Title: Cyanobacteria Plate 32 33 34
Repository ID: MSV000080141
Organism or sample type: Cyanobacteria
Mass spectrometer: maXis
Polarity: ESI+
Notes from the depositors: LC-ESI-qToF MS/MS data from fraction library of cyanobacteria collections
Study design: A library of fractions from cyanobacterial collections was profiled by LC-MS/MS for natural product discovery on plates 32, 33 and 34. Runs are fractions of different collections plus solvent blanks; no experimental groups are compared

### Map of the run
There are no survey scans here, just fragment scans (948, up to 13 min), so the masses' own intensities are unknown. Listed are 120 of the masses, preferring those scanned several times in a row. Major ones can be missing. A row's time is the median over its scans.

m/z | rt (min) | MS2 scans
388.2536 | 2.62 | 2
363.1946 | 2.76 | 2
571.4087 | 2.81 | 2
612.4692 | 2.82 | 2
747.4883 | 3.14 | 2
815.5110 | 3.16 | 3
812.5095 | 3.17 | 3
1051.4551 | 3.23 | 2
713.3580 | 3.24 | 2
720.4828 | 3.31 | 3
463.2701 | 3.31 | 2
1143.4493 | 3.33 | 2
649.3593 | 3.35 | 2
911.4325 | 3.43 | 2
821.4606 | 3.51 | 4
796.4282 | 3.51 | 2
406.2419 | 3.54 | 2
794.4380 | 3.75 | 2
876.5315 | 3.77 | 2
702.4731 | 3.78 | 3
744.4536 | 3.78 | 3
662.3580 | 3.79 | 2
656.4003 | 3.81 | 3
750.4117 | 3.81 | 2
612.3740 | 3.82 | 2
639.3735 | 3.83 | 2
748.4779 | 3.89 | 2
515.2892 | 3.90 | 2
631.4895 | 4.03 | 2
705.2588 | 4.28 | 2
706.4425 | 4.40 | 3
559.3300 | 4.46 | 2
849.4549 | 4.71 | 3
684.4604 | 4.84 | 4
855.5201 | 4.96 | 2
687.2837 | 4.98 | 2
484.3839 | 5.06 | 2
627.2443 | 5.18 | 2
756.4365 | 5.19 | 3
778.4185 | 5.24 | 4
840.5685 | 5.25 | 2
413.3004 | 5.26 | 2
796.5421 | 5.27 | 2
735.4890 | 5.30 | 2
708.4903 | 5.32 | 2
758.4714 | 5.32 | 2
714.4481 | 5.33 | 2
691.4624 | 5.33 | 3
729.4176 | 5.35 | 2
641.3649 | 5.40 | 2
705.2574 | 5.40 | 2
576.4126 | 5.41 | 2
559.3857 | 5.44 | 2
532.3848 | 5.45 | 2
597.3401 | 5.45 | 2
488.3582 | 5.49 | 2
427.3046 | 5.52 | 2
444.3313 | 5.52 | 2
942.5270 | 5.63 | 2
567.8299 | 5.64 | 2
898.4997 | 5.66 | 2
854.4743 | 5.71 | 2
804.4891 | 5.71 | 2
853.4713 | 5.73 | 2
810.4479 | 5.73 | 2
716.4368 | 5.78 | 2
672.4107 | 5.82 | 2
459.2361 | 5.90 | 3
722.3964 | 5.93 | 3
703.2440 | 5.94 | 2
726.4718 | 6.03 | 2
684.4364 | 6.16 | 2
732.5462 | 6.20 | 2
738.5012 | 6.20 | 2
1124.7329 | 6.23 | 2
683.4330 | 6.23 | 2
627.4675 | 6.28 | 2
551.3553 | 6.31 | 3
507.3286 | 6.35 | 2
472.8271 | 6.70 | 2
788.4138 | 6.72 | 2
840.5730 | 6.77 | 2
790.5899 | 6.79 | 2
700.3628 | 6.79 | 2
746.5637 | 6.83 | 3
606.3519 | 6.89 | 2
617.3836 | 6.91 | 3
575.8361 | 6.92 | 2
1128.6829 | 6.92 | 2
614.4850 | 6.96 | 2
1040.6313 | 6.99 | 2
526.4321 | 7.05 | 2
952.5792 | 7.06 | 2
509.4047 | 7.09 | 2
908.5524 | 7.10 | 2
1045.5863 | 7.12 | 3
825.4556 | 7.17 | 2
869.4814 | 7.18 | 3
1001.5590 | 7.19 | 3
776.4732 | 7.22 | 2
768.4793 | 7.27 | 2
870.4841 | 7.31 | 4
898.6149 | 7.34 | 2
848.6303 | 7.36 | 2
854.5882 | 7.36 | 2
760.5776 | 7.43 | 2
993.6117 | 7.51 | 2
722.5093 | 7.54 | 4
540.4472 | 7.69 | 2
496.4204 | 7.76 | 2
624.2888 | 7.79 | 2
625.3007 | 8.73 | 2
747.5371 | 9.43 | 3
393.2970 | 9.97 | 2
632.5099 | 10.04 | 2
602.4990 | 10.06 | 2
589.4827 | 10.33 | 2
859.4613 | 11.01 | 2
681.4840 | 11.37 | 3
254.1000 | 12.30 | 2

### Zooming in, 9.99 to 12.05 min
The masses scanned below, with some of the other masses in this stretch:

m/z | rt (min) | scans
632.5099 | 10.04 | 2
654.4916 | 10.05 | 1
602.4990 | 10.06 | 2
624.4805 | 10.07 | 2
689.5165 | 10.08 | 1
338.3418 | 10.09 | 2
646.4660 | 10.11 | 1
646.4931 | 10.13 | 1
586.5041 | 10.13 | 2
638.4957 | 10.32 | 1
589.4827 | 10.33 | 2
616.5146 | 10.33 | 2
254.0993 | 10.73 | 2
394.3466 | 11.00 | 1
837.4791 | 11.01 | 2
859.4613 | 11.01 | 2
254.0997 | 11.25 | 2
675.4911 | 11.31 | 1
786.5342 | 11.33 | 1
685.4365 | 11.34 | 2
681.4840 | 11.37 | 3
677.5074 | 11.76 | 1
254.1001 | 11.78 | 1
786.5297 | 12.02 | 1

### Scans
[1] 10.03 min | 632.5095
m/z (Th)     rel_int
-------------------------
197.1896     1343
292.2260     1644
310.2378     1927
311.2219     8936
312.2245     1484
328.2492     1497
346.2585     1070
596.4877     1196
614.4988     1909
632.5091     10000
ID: Likely formula C35H69NO8 ([M+H]+, ion C35H70NO8+). Confidence 0.91.
Peaks: 197.1896 = C13H25O+; 292.2260 = C18H30NO2+; 310.2378 = C18H32NO3+; 311.2219 = C18H31O4+; 328.2492 = C18H34NO4+; 346.2585 = C18H36NO5+; 596.4877 = C35H66NO6+ (loss of 2 H2O); 614.4988 = C35H68NO7+ (loss of H2O); 632.5091 = precursor

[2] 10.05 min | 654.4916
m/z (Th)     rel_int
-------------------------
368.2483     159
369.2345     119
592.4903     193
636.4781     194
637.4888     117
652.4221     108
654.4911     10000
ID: Elutes with scan 1, and the two masses fit one molecule, C35H69NO8, as [M+H]+ there and [M+Na]+ here. That would make the ion C35H69NNaO8+.
Peaks: 592.4903 = C34H67NNaO5+ (loss of CH2O3); 636.4781 = C35H67NNaO7+ (loss of H2O); 654.4911 = precursor

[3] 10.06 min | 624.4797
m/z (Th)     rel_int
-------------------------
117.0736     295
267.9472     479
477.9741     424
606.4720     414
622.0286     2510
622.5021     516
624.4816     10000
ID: The ion is C34H67NNaO7+. Another ion of the same compound would help confirm this.

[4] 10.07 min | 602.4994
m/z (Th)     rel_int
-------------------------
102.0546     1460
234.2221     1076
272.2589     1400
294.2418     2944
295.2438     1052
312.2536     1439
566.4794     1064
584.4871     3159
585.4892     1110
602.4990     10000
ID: Likely formula C34H67NO7 ([M+H]+, ion C34H68NO7+). Confidence 0.82.
Peaks: 102.0546 = C4H8NO2+; 234.2221 = C16H28N+; 272.2589 = C16H34NO2+; 294.2418 = C18H32NO2+; 312.2536 = C18H34NO3+; 566.4794 = C34H64NO5+ (loss of 2 H2O); 584.4871 = C34H66NO6+ (loss of H2O); 602.4990 = precursor

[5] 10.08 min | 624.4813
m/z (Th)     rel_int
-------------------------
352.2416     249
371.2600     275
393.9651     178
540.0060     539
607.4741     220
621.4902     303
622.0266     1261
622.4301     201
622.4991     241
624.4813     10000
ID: Elutes with scan 4, and the two masses fit one molecule, C34H67NO7, as [M+H]+ there and [M+Na]+ here. The ion is then C34H67NNaO7+.

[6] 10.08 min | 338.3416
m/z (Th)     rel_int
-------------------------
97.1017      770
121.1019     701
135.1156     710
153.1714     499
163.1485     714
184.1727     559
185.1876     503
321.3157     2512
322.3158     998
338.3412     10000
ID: Likely the lipid FA 22:1 amide (C22H43NO, [M+H]+).

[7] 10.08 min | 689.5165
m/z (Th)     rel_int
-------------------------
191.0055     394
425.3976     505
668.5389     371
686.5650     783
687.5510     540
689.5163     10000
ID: The ion is C36H74NaO10+. Another ion of the same compound would help confirm this.

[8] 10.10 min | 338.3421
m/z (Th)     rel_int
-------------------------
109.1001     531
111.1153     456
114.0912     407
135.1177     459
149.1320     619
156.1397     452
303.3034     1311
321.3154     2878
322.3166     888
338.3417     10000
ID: A weak lead: FA 22:1 amide, C22H43NO, [M+H]+. Confidence 0.62.
Peaks: 109.1001 = C8H13+; 114.0912 = C6H12NO+; 135.1177 = C10H15+; 149.1320 = C11H17+; 303.3034 = C22H39+ (loss of H2O + NH3); 321.3154 = C22H41O+ (loss of NH3); 338.3417 = precursor

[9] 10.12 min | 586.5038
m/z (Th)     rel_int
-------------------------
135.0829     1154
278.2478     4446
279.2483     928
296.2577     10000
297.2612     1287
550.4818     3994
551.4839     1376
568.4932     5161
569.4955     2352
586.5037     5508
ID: A weak lead: Cer 34:1;O5, C34H67NO6, [M+H]+. Confidence 0.75.
Peaks: 278.2478 = C18H32NO+; 296.2577 = C18H34NO2+; 550.4818 = C34H64NO4+ (loss of 2 H2O); 568.4932 = C34H66NO5+ (loss of H2O); 586.5037 = precursor

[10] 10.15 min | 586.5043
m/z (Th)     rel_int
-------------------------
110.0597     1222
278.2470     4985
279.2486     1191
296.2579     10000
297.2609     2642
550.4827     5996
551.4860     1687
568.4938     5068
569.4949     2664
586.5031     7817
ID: A weak lead: Cer 34:1;O5, C34H67NO6, [M+H]+. Confidence 0.76.
Peaks: 110.0597 = C6H8NO+; 278.2470 = C18H32NO+; 296.2579 = C18H34NO2+; 550.4827 = C34H64NO4+ (loss of 2 H2O); 568.4938 = C34H66NO5+ (loss of H2O); 586.5031 = precursor

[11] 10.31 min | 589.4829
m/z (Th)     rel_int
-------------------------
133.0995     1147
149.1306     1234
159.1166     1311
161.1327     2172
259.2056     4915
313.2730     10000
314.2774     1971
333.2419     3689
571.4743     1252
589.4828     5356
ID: Likely formula C37H64O5 ([M+H]+, ion C37H65O5+). Confidence 0.98. Likely class: Glycerolipids.
Peaks: 159.1166 = C12H15+; 161.1327 = C12H17+; 259.2056 = C18H27O+; 313.2730 = C19H37O3+; 333.2419 = C21H33O3+; 571.4743 = C37H63O4+ (loss of H2O); 589.4828 = precursor

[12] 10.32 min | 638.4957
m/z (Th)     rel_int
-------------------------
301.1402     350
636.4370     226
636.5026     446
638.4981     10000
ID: The ion is C35H69NNaO7+. Another ion of the same compound would help confirm this.

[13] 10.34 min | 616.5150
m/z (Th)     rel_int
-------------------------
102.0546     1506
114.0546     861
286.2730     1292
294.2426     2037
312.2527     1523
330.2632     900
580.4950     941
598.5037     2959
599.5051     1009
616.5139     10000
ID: Likely formula C35H69NO7 ([M+H]+, ion C35H70NO7+). Confidence 0.97.
Peaks: 102.0546 = C4H8NO2+; 114.0546 = C5H8NO2+; 286.2730 = C17H36NO2+; 294.2426 = C18H32NO2+; 312.2527 = C18H34NO3+; 330.2632 = C18H36NO4+; 580.4950 = C35H66NO5+ (loss of 2 H2O); 598.5037 = C35H68NO6+ (loss of H2O); 616.5139 = precursor

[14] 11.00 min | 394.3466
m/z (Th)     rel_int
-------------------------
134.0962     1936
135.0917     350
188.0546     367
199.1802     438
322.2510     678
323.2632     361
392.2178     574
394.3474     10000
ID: Tentatively DODPA, CC(C)(C)CC(C)(C)c1ccc(Nc2ccc(C(C)(C)CC(C)(C)C)cc2)cc1 (C28H43N, [M+H]+). Confidence 0.55. Likely class: Benzene and substituted derivatives. A better scan would help confirm this.
Ranked candidates for C28H43N [M+H]+: DODPA, CC(C)(C)CC(C)(C)c1ccc(Nc2ccc(C(C)(C)CC(C)(C)C)cc2)cc1 (0.55); CCC(C)CC(C)(C)c1ccc(Nc2ccc(C(C)(C)CC(C)(C)C)cc2)cc1 (0.12); CC(C)CCC(C)(C)c1ccc(Nc2ccc(C(C)(C)CC(C)(C)C)cc2)cc1 (0.03); other (0.30)
Peaks: 134.0962 = C9H12N+; 322.2510 = C23H32N+ (loss of C5H12); 394.3474 = precursor

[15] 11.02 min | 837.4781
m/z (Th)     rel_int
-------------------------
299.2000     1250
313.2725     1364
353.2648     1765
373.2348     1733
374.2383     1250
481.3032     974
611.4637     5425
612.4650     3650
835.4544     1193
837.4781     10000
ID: No confident match or formula.

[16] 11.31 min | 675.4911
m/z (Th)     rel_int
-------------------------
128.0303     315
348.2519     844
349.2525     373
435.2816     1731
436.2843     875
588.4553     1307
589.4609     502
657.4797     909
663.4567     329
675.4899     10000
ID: [M+Na]+ of C37H68N2O7; a weak lead is CC(C)CCCCCCCC=CCCC(=O)OC(CCCCCCCCCCCC(C)C)CC(=O)NCC(=O)NC(CO)C(=O)O or something close to it. Confidence 0.51. Likely class: Carboxylic acids and derivatives.
Ranked candidates for C37H68N2O7 [M+Na]+: CC(C)CCCCCCCC=CCCC(=O)OC(CCCCCCCCCCCC(C)C)CC(=O)NCC(=O)NC(CO)C(=O)O (0.38); CCCCCC=CCCCCCCCC(=O)OC(CCCCCCCC)CCCCCCCC(=O)NCC(=O)NC(CO)C(=O)O (0.13); CCCCCC=CCCCCCCCC(=O)OC(CCCCCCC)CCCCCCCCC(=O)NCC(=O)NC(CO)C(=O)O (in silico) (0.03); other (0.46)
Peaks: 435.2816 = C22H40N2NaO5+; 436.2843 = C25H40O6+•; 657.4797 = C37H66N2NaO6+ (loss of H2O); 675.4899 = precursor

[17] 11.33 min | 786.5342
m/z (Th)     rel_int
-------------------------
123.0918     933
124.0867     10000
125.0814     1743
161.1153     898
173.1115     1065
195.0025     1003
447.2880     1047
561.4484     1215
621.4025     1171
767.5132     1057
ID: Fragments with one fitting formula: 125.0814 C5H9N4+, 123.0918 C7H11N2+.

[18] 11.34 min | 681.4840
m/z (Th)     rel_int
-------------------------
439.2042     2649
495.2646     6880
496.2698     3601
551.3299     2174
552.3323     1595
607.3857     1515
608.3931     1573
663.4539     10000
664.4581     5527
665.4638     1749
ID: Likely Tris(2,4-di-tert-butylphenyl)phosphate, CC(C)(C)c1ccc(OP(=O)(Oc2ccc(C(C)(C)C)cc2C(C)(C)C)Oc2ccc(C(C)(C)C)cc2C(C)(C)C)c(C(C)(C)C)c1 (C42H63O4P, [M+NH4]+). Confidence 0.74. Likely class: Organic phosphoric acids and derivatives. What was isolated is the M+1 isotope of that ion.

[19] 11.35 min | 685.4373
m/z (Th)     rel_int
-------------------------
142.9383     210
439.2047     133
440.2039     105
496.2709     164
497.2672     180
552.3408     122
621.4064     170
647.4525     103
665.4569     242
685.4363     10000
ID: Tentative composition C42H63NaO4P+. Another ion of the same compound would help confirm this.

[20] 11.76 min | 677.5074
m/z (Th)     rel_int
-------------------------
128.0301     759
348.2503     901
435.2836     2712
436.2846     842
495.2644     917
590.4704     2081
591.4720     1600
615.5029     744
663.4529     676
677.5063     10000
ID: Tentative composition C37H70N2NaO7+. This spectrum alone may not be enough to confirm it.

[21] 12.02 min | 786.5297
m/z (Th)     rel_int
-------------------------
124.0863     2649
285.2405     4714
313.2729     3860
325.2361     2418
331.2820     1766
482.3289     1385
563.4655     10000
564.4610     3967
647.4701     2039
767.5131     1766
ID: Tentative composition C42H77NO10P+. Confidence 0.74. Likely class: Glycerophospholipids.
Peaks: 285.2405 = C17H33O3+; 313.2729 = C19H37O3+; 325.2361 = C19H33O4+; 331.2820 = C19H39O4+; 563.4655 = C35H63O5+; 564.4610 = C34H62NO5+; 767.5131 = C42H74NO9P+•

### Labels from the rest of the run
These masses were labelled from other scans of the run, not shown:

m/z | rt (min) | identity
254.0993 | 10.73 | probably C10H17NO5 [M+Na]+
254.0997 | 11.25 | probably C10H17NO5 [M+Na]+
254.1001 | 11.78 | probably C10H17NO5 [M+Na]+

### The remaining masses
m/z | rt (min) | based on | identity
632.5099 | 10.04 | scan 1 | probably C35H69NO8 [M+H]+
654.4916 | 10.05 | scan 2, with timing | probably [M+Na]+ of the molecule that gives 632.5099 (C35H69NO8)
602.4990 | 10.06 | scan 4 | probably C34H67NO7 [M+H]+
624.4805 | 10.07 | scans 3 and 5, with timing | probably [M+Na]+ of the molecule that gives 602.4990 (C34H67NO7)
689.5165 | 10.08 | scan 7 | probably C36H74NaO10+
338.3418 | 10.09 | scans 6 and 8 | likely FA 22:1 amide, C22H43NO [M+H]+, usually a lab contaminant
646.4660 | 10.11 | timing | probably [M+2Na-H]+ of the molecule that gives 602.4990 (C34H67NO7)
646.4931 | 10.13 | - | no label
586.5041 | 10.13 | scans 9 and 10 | tentatively Cer 34:1;O5, C34H67NO6 [M+H]+
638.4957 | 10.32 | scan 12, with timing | probably [M+Na]+ of the molecule that gives 616.5146 (C35H69NO7)
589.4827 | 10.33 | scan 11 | probably C37H64O5 [M+H]+
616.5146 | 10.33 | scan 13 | probably C35H69NO7 [M+H]+
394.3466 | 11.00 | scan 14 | tentatively DODPA, C28H43N [M+H]+, usually a lab contaminant
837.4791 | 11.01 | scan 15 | no label
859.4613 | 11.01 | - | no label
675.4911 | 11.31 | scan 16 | tentatively CC(C)CCCCCCCC=CCCC(=O)OC(CCCCCCCCCCCC(C)C)CC(=O)NCC(=O)NC(CO)C(=O)O or an isomer, C37H68N2O7 [M+Na]+
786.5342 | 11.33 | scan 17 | no label
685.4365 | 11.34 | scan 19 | tentatively C42H63NaO4P+
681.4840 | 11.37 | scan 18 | perhaps an isotope peak of C42H67NO4P+
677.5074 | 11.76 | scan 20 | tentatively C37H70N2NaO7+
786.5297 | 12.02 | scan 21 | tentatively C42H77NO10P+

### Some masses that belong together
- At 10.04 min, 2 masses probably come from one molecule, C35H69NO8: 632.5099 [M+H]+ and 654.4916 [M+Na]+.
- At 10.06 min, 3 masses probably come from one molecule, C34H67NO7: 602.4990 [M+H]+, 624.4805 [M+Na]+ and 646.4660 [M+2Na-H]+.
- At 10.33 min, 2 masses probably come from one molecule, C35H69NO7: 616.5146 [M+H]+ and 638.4957 [M+Na]+.